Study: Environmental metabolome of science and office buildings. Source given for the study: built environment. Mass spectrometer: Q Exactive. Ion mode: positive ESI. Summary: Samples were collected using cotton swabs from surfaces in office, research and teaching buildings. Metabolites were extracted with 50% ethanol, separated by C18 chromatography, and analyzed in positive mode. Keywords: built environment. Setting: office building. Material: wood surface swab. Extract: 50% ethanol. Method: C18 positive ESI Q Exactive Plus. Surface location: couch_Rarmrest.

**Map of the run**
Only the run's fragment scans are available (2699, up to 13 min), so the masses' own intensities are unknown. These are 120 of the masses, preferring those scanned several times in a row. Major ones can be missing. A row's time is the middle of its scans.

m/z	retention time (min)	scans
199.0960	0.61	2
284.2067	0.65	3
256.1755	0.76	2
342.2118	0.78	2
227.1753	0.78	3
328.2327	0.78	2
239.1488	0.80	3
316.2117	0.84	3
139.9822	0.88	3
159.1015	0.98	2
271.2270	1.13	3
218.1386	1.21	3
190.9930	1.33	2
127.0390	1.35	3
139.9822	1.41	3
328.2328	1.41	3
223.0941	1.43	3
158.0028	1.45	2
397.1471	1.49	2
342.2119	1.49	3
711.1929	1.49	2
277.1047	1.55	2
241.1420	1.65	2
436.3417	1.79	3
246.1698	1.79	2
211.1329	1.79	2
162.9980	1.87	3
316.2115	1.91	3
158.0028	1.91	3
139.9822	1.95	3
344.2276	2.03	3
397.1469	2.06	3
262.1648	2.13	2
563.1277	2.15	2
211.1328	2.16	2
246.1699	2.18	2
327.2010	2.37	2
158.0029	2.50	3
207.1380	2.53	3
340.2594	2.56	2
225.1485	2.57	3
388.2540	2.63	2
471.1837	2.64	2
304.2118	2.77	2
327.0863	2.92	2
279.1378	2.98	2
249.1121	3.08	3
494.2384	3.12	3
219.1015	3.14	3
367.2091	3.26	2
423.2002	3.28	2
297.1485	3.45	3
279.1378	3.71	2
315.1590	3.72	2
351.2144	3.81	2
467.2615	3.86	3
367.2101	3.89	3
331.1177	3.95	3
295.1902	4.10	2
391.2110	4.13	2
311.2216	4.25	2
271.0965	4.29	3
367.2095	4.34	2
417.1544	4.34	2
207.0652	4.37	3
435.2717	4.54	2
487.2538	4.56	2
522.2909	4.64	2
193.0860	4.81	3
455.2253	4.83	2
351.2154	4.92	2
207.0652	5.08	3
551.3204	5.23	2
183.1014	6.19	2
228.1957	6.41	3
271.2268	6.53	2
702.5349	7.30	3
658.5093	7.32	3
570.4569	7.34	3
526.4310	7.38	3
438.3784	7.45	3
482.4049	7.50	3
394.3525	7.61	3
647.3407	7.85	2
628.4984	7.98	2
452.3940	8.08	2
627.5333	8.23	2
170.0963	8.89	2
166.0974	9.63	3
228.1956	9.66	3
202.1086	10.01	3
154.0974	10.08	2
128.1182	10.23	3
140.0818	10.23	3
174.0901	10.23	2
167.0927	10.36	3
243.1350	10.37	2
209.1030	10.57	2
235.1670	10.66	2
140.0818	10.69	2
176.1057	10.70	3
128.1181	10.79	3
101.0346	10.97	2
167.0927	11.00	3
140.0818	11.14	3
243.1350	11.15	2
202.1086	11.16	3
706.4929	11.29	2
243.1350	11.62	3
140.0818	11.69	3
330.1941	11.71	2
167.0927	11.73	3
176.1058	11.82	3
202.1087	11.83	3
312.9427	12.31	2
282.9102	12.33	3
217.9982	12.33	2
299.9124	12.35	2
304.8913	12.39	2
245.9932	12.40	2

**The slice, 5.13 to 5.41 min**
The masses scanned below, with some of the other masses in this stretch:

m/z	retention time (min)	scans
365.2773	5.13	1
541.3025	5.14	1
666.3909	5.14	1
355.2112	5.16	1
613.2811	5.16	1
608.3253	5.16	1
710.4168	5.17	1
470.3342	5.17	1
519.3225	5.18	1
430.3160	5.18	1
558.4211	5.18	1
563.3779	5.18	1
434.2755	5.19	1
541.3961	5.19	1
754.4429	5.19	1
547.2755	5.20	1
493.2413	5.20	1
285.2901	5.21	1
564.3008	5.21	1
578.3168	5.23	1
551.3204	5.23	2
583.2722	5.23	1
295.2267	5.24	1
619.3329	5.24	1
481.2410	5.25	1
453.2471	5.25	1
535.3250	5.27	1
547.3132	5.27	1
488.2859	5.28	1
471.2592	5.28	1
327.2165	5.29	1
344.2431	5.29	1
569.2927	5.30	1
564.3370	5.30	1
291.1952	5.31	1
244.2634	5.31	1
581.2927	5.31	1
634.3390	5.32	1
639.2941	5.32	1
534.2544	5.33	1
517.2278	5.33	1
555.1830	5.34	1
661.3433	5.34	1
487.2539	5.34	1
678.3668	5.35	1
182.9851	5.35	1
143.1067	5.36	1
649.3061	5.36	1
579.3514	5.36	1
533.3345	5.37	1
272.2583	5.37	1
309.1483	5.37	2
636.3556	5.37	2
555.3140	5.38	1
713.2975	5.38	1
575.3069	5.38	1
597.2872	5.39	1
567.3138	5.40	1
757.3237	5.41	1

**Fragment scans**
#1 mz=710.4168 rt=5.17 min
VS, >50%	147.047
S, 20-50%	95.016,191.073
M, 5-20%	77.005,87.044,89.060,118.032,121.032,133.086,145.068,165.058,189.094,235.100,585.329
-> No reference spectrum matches. No confident formula. Small ions: 133.086 C6H13O3+, 89.060 C4H9O2+, 87.044 C4H7O2+.

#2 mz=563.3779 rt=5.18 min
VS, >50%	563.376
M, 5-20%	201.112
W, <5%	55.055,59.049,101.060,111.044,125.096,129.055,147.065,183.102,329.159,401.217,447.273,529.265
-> [M+Na]+ of C27H56O10, probably PPG (9), CC(O)COC(C)COC(C)COC(C)COC(C)COC(C)COC(C)COC(C)COC(C)CO. Another ion of the same compound would help confirm this.
Peak formulas, by exact mass: 55.055: C4H7+; 59.049: C3H7O+; 101.060: C5H9O2+; 111.044: C6H7O2+; 125.096: C8H13O+; 129.055: C6H9O3+; 147.065: C6H11O4+; 183.102: C10H15O3+; 201.112: C10H17O4+; 563.376: C27H56NaO10+ precursor

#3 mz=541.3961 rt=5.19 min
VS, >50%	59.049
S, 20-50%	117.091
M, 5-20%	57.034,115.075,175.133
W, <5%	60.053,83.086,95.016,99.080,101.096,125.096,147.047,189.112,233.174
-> Appears at about the same time as scan 2, and together they fit one molecule, C27H56O10, as [M+Na]+ there and [M+H]+ here. [M+H]+, C27H56O10, CC(O)COC(C)COC(C)COC(C)COC(C)COC(C)COC(C)COC(C)COC(C)CO, PPG (9) [level 2] Stereochemistry is not determined.
Peak formulas, by exact mass: 57.034: C3H5O+; 59.049: C3H7O+; 99.080: C6H11O+; 101.096: C6H13O+; 115.075: C6H11O2+; 117.091: C6H13O2+; 175.133: C9H19O3+; 233.174: C12H25O4+

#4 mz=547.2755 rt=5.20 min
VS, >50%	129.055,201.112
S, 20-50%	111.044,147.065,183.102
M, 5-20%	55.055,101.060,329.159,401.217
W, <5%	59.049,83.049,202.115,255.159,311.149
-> Ion C26H43O12+, likely [M+H]+ of C26H42O12; structure open.
Peak formulas, by exact mass: 55.055: C4H7+; 83.049: C5H7O+; 101.060: C5H9O2+; 111.044: C6H7O2+; 129.055: C6H9O3+; 147.065: C6H11O4+; 183.102: C10H15O3+; 201.112: C10H17O4+; 329.159: C16H25O7+; 401.217: C20H33O8+ (loss of C6H10O4)
Possible structures for C26H42O12 [M+H]+ (probability): O=C(O)CCCCC(=O)OCCCCOC(=O)CCCCC(=O)OCCCCOC(=O)CCCCC(=O)O (in silico) (16%); none of these (84%)

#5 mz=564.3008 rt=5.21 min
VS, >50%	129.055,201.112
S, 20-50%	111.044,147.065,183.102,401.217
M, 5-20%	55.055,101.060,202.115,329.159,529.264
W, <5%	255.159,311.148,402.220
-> Appears at about the same time as scan 4, and together they fit one molecule, C26H42O12, as [M+H]+ there and [M+NH4]+ here. The ion is then C26H46NO12+.
Peak formulas, by exact mass: 55.055: C4H7+; 101.060: C5H9O2+; 111.044: C6H7O2+; 129.055: C6H9O3+; 147.065: C6H11O4+; 183.102: C10H15O3+; 201.112: C10H17O4+; 329.159: C16H25O7+; 401.217: C20H33O8+ (loss of C6H13NO4); 529.264: C26H41O11+ (loss of H2O + NH3)
Possible structures for C26H42O12 [M+NH4]+ (probability): O=C(O)CCCCC(=O)OCCCCOC(=O)CCCCC(=O)OCCCCOC(=O)CCCCC(=O)O (in silico) (18%); none of these (82%)

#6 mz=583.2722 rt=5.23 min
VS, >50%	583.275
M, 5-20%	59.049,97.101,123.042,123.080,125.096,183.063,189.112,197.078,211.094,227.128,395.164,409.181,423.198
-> Ion formula probably C27H44NaO12+.
Peak formulas, by exact mass: 59.049: C3H7O+; 97.101: C7H13+; 123.042: C5H8NaO2+; 123.080: C8H11O+; 125.096: C8H13O+; 183.063: C7H12NaO4+; 189.112: C9H17O4+; 197.078: C8H14NaO4+; 211.094: C9H16NaO4+; 227.128: C12H19O4+; 423.198: C20H32NaO8+ (loss of C7H12O4); 583.275: C27H44NaO12+ precursor

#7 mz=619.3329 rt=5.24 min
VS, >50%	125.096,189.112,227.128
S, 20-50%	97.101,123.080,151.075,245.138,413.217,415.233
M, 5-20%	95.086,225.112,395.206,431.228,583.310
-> Ion formula probably C30H51O13+.
Peak formulas, by exact mass: 95.086: C7H11+; 97.101: C7H13+; 123.080: C8H11O+; 125.096: C8H13O+; 151.075: C9H11O2+; 189.112: C9H17O4+; 225.112: C12H17O4+; 227.128: C12H19O4+; 245.138: C12H21O5+; 395.206: C21H31O7+; 413.217: C21H33O8+; 415.233: C21H35O8+; 431.228: C21H35O9+ (loss of C9H16O4); 583.310: C30H47O11+ (loss of 2 H2O)

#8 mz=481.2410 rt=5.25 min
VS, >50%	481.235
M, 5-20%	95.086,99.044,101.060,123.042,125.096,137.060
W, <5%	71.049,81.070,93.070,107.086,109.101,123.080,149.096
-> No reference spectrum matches. Formula candidates: C23H38NaO9+ 0.28. Small ions: 149.096 C10H13O+, 137.060 C8H9O2+, 125.096 C8H13O+, 123.080 C8H11O+, 109.101 C8H13+, 107.086 C8H11+, 101.060 C5H9O2+, 99.044 C5H7O2+, 95.086 C7H11+, 93.070 C7H9+, 81.070 C6H9+, 71.049 C4H7O+.

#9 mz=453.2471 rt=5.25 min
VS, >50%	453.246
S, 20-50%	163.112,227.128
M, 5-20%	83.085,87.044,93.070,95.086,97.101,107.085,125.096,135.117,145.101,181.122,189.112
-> Possibly a dimer of the ion at 227.128. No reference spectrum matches. Formula candidates: C24H37O8+ 0.26. Small ions: 163.112 C11H15O+, 145.101 C11H13+, 135.117 C10H15+, 125.096 C8H13O+, 107.085 C8H11+, 97.101 C7H13+, 95.086 C7H11+, 93.070 C7H9+, 87.044 C4H7O2+, 83.085 C6H11+.

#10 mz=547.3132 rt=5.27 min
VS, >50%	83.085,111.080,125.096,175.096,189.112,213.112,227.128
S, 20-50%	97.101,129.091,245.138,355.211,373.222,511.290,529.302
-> Ion formula probably C27H47O11+.
Peak formulas, by exact mass: 83.085: C6H11+; 97.101: C7H13+; 111.080: C7H11O+; 125.096: C8H13O+; 129.091: C7H13O2+; 175.096: C8H15O4+; 189.112: C9H17O4+; 213.112: C11H17O4+; 227.128: C12H19O4+; 245.138: C12H21O5+; 355.211: C19H31O6+ (loss of C8H16O5); 373.222: C19H33O7+ (loss of C8H14O4); 511.290: C27H43O9+ (loss of 2 H2O); 529.302: C27H45O10+ (loss of H2O)

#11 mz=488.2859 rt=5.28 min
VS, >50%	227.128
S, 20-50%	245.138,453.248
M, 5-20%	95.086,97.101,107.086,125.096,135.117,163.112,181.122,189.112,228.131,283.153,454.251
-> Ion formula probably C24H42NO9+. Another ion of the same compound would help confirm this.
Peak formulas, by exact mass: 95.086: C7H11+; 97.101: C7H13+; 107.086: C8H11+; 125.096: C8H13O+; 135.117: C10H15+; 163.112: C11H15O+; 181.122: C11H17O2+; 189.112: C9H17O4+; 227.128: C12H19O4+; 245.138: C12H21O5+; 283.153: C15H23O5+; 453.248: C24H37O8+ (loss of H2O + NH3)

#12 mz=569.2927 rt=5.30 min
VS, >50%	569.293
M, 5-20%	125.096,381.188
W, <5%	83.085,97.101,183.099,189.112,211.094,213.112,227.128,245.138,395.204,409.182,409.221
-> Ion formula probably C27H46NaO11+.
Peak formulas, by exact mass: 83.085: C6H11+; 97.101: C7H13+; 125.096: C8H13O+; 183.099: C8H16NaO3+; 189.112: C9H17O4+; 211.094: C9H16NaO4+; 213.112: C11H17O4+; 227.128: C12H19O4+; 245.138: C12H21O5+; 381.188: C18H30NaO7+ (loss of C9H16O4); 395.204: C19H32NaO7+ (loss of C8H14O4); 409.182: C19H30NaO8+ (loss of C8H16O3); 409.221: C22H33O7+; 569.293: C27H46NaO11+ precursor

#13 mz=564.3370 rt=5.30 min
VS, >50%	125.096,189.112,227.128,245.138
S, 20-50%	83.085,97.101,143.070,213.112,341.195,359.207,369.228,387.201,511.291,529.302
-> Ion formula probably C27H50NO11+.
Peak formulas, by exact mass: 83.085: C6H11+; 97.101: C7H13+; 125.096: C8H13O+; 143.070: C7H11O3+; 189.112: C9H17O4+; 213.112: C11H17O4+; 227.128: C12H19O4+; 245.138: C12H21O5+; 341.195: C18H29O6+; 359.207: C18H31O7+; 369.228: C20H33O6+ (loss of C7H17NO5); 387.201: C19H31O8+ (loss of C8H19NO3); 511.291: C27H43O9+ (loss of 2 H2O + NH3); 529.302: C27H45O10+ (loss of H2O + NH3)

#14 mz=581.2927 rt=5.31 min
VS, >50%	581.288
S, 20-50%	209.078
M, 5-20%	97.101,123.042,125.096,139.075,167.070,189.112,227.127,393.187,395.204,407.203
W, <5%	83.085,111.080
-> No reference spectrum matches. Formula candidates: C28H46NaO11+ 0.15. Small ions: 125.096 C8H13O+, 111.080 C7H11O+, 97.101 C7H13+, 83.085 C6H11+.

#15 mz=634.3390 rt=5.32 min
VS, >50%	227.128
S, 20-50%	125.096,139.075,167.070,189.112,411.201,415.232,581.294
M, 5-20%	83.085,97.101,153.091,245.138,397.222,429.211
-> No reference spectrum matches. Formula candidates: C32H53NNaO8S+ 0.08. Small ions: 139.075 C8H11O2+, 125.096 C8H13O+, 97.101 C7H13+, 83.085 C6H11+.

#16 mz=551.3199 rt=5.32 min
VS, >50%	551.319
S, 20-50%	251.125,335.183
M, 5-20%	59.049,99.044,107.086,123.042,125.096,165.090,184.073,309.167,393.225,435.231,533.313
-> Ion formula probably C28H48NaO9+.
Peak formulas, by exact mass: 59.049: C3H7O+; 99.044: C5H7O2+; 107.086: C8H11+; 123.042: C5H8NaO2+; 125.096: C8H13O+; 165.090: C10H13O2+; 251.125: C12H20NaO4+; 309.167: C15H26NaO5+; 335.183: C17H28NaO5+; 393.225: C20H34NaO6+ (loss of C8H14O3); 551.319: C28H48NaO9+ precursor

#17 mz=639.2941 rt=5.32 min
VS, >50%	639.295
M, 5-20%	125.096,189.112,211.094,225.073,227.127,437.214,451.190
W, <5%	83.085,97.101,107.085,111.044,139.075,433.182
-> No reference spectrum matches. No confident formula. Small ions: 125.096 C8H13O+, 111.044 C6H7O2+, 107.085 C8H11+, 97.101 C7H13+, 83.085 C6H11+.

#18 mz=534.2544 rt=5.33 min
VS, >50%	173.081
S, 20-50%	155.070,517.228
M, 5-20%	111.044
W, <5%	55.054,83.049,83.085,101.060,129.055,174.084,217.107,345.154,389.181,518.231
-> Ion C24H40NO12+, likely [M+NH4]+ of C24H36O12; structure open.
Peak formulas, by exact mass: 111.044: C6H7O2+; 155.070: C8H11O3+; 173.081: C8H13O4+; 217.107: C10H17O5+; 345.154: C16H25O8+ (loss of C8H15NO4); 517.228: C24H37O12+ (loss of NH3)
Possible structures for C24H36O12 [M+NH4]+ (probability): O=C1CCCCC(=O)OCCOC(=O)CCCCC(=O)OCCOC(=O)CCCCC(=O)OCCO1 (in silico) (22%); none of these (78%)

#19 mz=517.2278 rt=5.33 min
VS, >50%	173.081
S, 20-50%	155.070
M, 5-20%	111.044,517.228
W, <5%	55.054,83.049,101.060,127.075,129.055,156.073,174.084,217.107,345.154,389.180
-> Comes out with scan 18, and the two masses fit one molecule, C24H36O12, as [M+NH4]+ there and [M+H]+ here. That would make the ion C24H37O12+.
Peak formulas, by exact mass: 83.049: C5H7O+; 111.044: C6H7O2+; 129.055: C6H9O3+; 155.070: C8H11O3+; 173.081: C8H13O4+; 217.107: C10H17O5+; 517.228: C24H37O12+ precursor

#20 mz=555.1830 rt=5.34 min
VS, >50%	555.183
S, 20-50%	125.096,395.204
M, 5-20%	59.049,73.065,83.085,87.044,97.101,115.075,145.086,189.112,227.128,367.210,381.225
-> Elutes with scan 18, and the two masses fit one molecule, C24H36O12, as [M+NH4]+ there and [M+K]+ here. From this scan alone: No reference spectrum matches. No confident formula. Small ions: 145.086 C7H13O3+, 125.096 C8H13O+, 115.075 C6H11O2+, 97.101 C7H13+, 87.044 C4H7O2+, 83.085 C6H11+, 73.065 C4H9O+, 59.049 C3H7O+.

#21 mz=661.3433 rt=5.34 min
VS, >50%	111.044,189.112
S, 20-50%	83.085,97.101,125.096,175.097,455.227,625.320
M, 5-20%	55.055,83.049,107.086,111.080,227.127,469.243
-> Ion formula probably C32H53O14+.
Peak formulas, by exact mass: 55.055: C4H7+; 83.049: C5H7O+; 83.085: C6H11+; 97.101: C7H13+; 107.086: C8H11+; 111.044: C6H7O2+; 111.080: C7H11O+; 125.096: C8H13O+; 175.097: C8H15O4+; 189.112: C9H17O4+; 227.127: C12H19O4+; 455.227: C23H35O9+; 469.243: C24H37O9+ (loss of C8H16O5); 625.320: C32H49O12+ (loss of 2 H2O)

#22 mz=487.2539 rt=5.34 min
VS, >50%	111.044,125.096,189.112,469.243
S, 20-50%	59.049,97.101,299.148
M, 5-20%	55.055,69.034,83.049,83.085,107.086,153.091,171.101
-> Ion formula probably C24H39O10+.
Peak formulas, by exact mass: 55.055: C4H7+; 59.049: C3H7O+; 69.034: C4H5O+; 83.049: C5H7O+; 83.085: C6H11+; 97.101: C7H13+; 107.086: C8H11+; 111.044: C6H7O2+; 125.096: C8H13O+; 153.091: C9H13O2+; 171.101: C9H15O3+; 189.112: C9H17O4+; 299.148: C15H23O6+ (loss of C9H16O4); 469.243: C24H37O9+ (loss of H2O)

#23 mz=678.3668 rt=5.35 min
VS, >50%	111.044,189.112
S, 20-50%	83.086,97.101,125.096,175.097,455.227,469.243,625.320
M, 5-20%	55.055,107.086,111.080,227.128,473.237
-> Ion formula probably C32H56NO14+.
Peak formulas, by exact mass: 55.055: C4H7+; 83.086: C6H11+; 97.101: C7H13+; 107.086: C8H11+; 111.044: C6H7O2+; 111.080: C7H11O+; 125.096: C8H13O+; 175.097: C8H15O4+; 189.112: C9H17O4+; 227.128: C12H19O4+; 455.227: C23H35O9+; 469.243: C24H37O9+; 473.237: C23H37O10+; 625.320: C32H49O12+ (loss of 2 H2O + NH3)

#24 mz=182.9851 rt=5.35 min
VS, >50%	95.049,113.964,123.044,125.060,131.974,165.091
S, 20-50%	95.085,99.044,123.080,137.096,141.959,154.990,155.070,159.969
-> Reads as iron adduct ion (FeC5H7N2O2+).

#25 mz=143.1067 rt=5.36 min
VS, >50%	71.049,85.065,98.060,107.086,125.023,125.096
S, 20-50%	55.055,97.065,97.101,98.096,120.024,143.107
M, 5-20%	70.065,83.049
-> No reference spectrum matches. No confident formula. Losses from the precursor: H2O to 125.096, 2 H2O to 107.086, CH2O2 to 97.101, C2H6O to 97.065. Small ions: 125.096 C8H13O+, 98.096 C6H12N+, 98.060 C5H8NO+, 97.101 C7H13+, 97.065 C6H9O+, 85.065 C5H9O+, 83.049 C5H7O+, 71.049 C4H7O+, 70.065 C4H8N+, 55.055 C4H7+.

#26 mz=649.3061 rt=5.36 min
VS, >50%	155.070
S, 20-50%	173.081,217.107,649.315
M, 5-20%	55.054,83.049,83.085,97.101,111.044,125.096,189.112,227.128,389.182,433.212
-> Ion formula probably C30H49O15+.
Peak formulas, by exact mass: 55.054: C4H7+; 83.049: C5H7O+; 83.085: C6H11+; 97.101: C7H13+; 111.044: C6H7O2+; 125.096: C8H13O+; 155.070: C8H11O3+; 173.081: C8H13O4+; 189.112: C9H17O4+; 217.107: C10H17O5+; 227.128: C12H19O4+
Possible structures for C30H48O15 [M+H]+ (probability): O=C1CCCCC(=O)OCCOCCOC(=O)CCCCC(=O)OCCOCCOC(=O)CCCCC(=O)OCCOCCO1 (in silico) (22%); none of these (78%)

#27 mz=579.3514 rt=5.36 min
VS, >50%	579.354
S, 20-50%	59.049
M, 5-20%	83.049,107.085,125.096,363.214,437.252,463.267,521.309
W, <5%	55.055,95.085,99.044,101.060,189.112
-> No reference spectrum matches. No confident formula. Small ions: 125.096 C8H13O+, 107.085 C8H11+, 101.060 C5H9O2+, 99.044 C5H7O2+, 95.085 C7H11+, 83.049 C5H7O+, 59.049 C3H7O+, 55.055 C4H7+.

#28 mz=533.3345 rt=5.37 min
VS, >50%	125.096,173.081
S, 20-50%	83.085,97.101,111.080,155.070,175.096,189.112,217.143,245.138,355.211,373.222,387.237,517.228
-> Ion formula probably C27H49O10+.
Peak formulas, by exact mass: 83.085: C6H11+; 97.101: C7H13+; 111.080: C7H11O+; 125.096: C8H13O+; 155.070: C8H11O3+; 173.081: C8H13O4+; 175.096: C8H15O4+; 189.112: C9H17O4+; 217.143: C11H21O4+; 245.138: C12H21O5+; 355.211: C19H31O6+ (loss of C8H18O4); 373.222: C19H33O7+ (loss of C8H16O3); 387.237: C20H35O7+ (loss of C7H14O3)

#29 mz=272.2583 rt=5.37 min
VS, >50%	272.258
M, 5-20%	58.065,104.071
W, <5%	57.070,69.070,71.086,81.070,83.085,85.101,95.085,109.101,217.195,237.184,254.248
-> Likely 2-(Dodecyldimethylammonio)acetate, CCCCCCCCCCCC[N+](C)(C)CC(=O)[O-] or a close isomer (C16H33NO2, [M+H]+).
Peak formulas, by exact mass: 57.070: C4H9+; 58.065: C3H8N+; 69.070: C5H9+; 71.086: C5H11+; 81.070: C6H9+; 83.085: C6H11+ (loss of C10H23NO2); 85.101: C6H13+ (loss of C10H21NO2); 95.085: C7H11+; 104.071: C4H10NO2+ (loss of C12H24); 109.101: C8H13+; 254.248: C16H32NO+ (loss of H2O); 272.258: C16H34NO2+ precursor

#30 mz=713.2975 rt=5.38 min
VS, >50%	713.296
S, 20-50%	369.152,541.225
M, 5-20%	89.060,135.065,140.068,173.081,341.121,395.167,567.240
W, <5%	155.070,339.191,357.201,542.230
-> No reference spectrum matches. No confident formula. Losses from the precursor: C6H10O4 to 567.240. Small ions: 173.081 C8H13O4+, 155.070 C8H11O3+, 135.065 C5H11O4+, 89.060 C4H9O2+.

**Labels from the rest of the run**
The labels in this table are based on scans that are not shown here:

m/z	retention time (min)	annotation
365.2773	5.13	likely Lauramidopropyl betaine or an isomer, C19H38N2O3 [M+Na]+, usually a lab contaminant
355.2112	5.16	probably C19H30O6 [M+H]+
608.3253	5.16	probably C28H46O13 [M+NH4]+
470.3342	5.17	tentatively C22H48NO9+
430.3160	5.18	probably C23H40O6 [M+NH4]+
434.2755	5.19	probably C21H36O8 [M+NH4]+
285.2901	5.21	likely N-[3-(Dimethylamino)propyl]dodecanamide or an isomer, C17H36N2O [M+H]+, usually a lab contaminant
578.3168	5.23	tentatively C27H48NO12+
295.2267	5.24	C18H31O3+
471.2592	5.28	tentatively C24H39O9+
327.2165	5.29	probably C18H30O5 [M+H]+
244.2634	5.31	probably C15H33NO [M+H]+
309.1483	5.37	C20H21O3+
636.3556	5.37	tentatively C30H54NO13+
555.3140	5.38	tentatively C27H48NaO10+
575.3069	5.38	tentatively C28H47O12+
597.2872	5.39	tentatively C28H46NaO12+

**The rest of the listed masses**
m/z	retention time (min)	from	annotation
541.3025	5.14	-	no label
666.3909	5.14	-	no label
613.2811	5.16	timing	probably [M+Na]+ of the molecule that gives 608.3253 (C28H46O13)
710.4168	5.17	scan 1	no label
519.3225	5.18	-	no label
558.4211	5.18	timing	probably [M+NH4]+ of the molecule that gives 541.3961 (putatively PPG (9)), usually a lab contaminant
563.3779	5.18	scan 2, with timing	probably [M+Na]+ of the molecule that gives 541.3961 (putatively PPG (9)), usually a lab contaminant
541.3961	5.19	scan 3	putatively PPG (9), C27H56O10 [M+H]+, usually a lab contaminant
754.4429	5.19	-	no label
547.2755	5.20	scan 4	probably C26H42O12 [M+H]+
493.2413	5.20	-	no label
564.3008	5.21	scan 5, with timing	probably [M+NH4]+ of the molecule that gives 547.2755 (C26H42O12)
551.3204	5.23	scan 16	tentatively C28H48NaO9+
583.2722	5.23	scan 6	tentatively C27H44NaO12+
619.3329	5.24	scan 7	tentatively C30H51O13+
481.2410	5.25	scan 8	no label
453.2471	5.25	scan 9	no label
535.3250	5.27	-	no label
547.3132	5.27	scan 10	tentatively C27H47O11+
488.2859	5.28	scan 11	tentatively C24H42NO9+
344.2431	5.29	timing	probably [M+NH4]+ of the molecule that gives 327.2165 (C18H30O5)
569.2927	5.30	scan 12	tentatively C27H46NaO11+
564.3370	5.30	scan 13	tentatively C27H50NO11+
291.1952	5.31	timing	probably [M+H-2H2O]+ of the molecule that gives 327.2165 (C18H30O5)
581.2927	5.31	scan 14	no label
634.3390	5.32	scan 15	no label
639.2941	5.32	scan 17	no label
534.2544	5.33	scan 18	probably C24H36O12 [M+NH4]+
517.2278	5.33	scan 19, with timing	probably [M+H]+ of the molecule that gives 534.2544 (C24H36O12)
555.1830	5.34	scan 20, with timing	probably [M+K]+ of the molecule that gives 534.2544 (C24H36O12)
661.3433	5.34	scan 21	tentatively C32H53O14+
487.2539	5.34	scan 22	tentatively C24H39O10+
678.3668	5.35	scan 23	tentatively C32H56NO14+
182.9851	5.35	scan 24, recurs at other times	probably an iron adduct ion (perhaps background, or a peak's tail)
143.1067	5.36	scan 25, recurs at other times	no label (perhaps background, or a peak's tail)
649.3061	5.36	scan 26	tentatively C30H49O15+
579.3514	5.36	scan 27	no label
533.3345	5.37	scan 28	tentatively C27H49O10+
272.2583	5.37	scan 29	likely 2-(Dodecyldimethylammonio)acetate or an isomer, C16H33NO2 [M+H]+, usually a lab contaminant
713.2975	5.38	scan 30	no label
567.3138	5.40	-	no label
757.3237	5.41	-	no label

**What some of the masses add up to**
- At 5.16 min, 2 masses probably come from one molecule, C28H46O13: 608.3253 [M+NH4]+ and 613.2811 [M+Na]+.
- At 5.19 min, 3 masses probably come from one molecule, putatively PPG (9) (C27H56O10), usually a lab contaminant: 541.3961 [M+H]+, 563.3779 [M+Na]+ and 558.4211 [M+NH4]+.
- At 5.20 min, 2 masses probably come from one molecule, C26H42O12: 547.2755 [M+H]+ and 564.3008 [M+NH4]+.
- At 5.29 min, 3 masses probably come from one molecule, C18H30O5: 327.2165 [M+H]+, 344.2431 [M+NH4]+ and 291.1952 [M+H-2H2O]+.
- At 5.33 min, 3 masses probably come from one molecule, C24H36O12: 534.2544 [M+NH4]+, 517.2278 [M+H]+ and 555.1830 [M+K]+.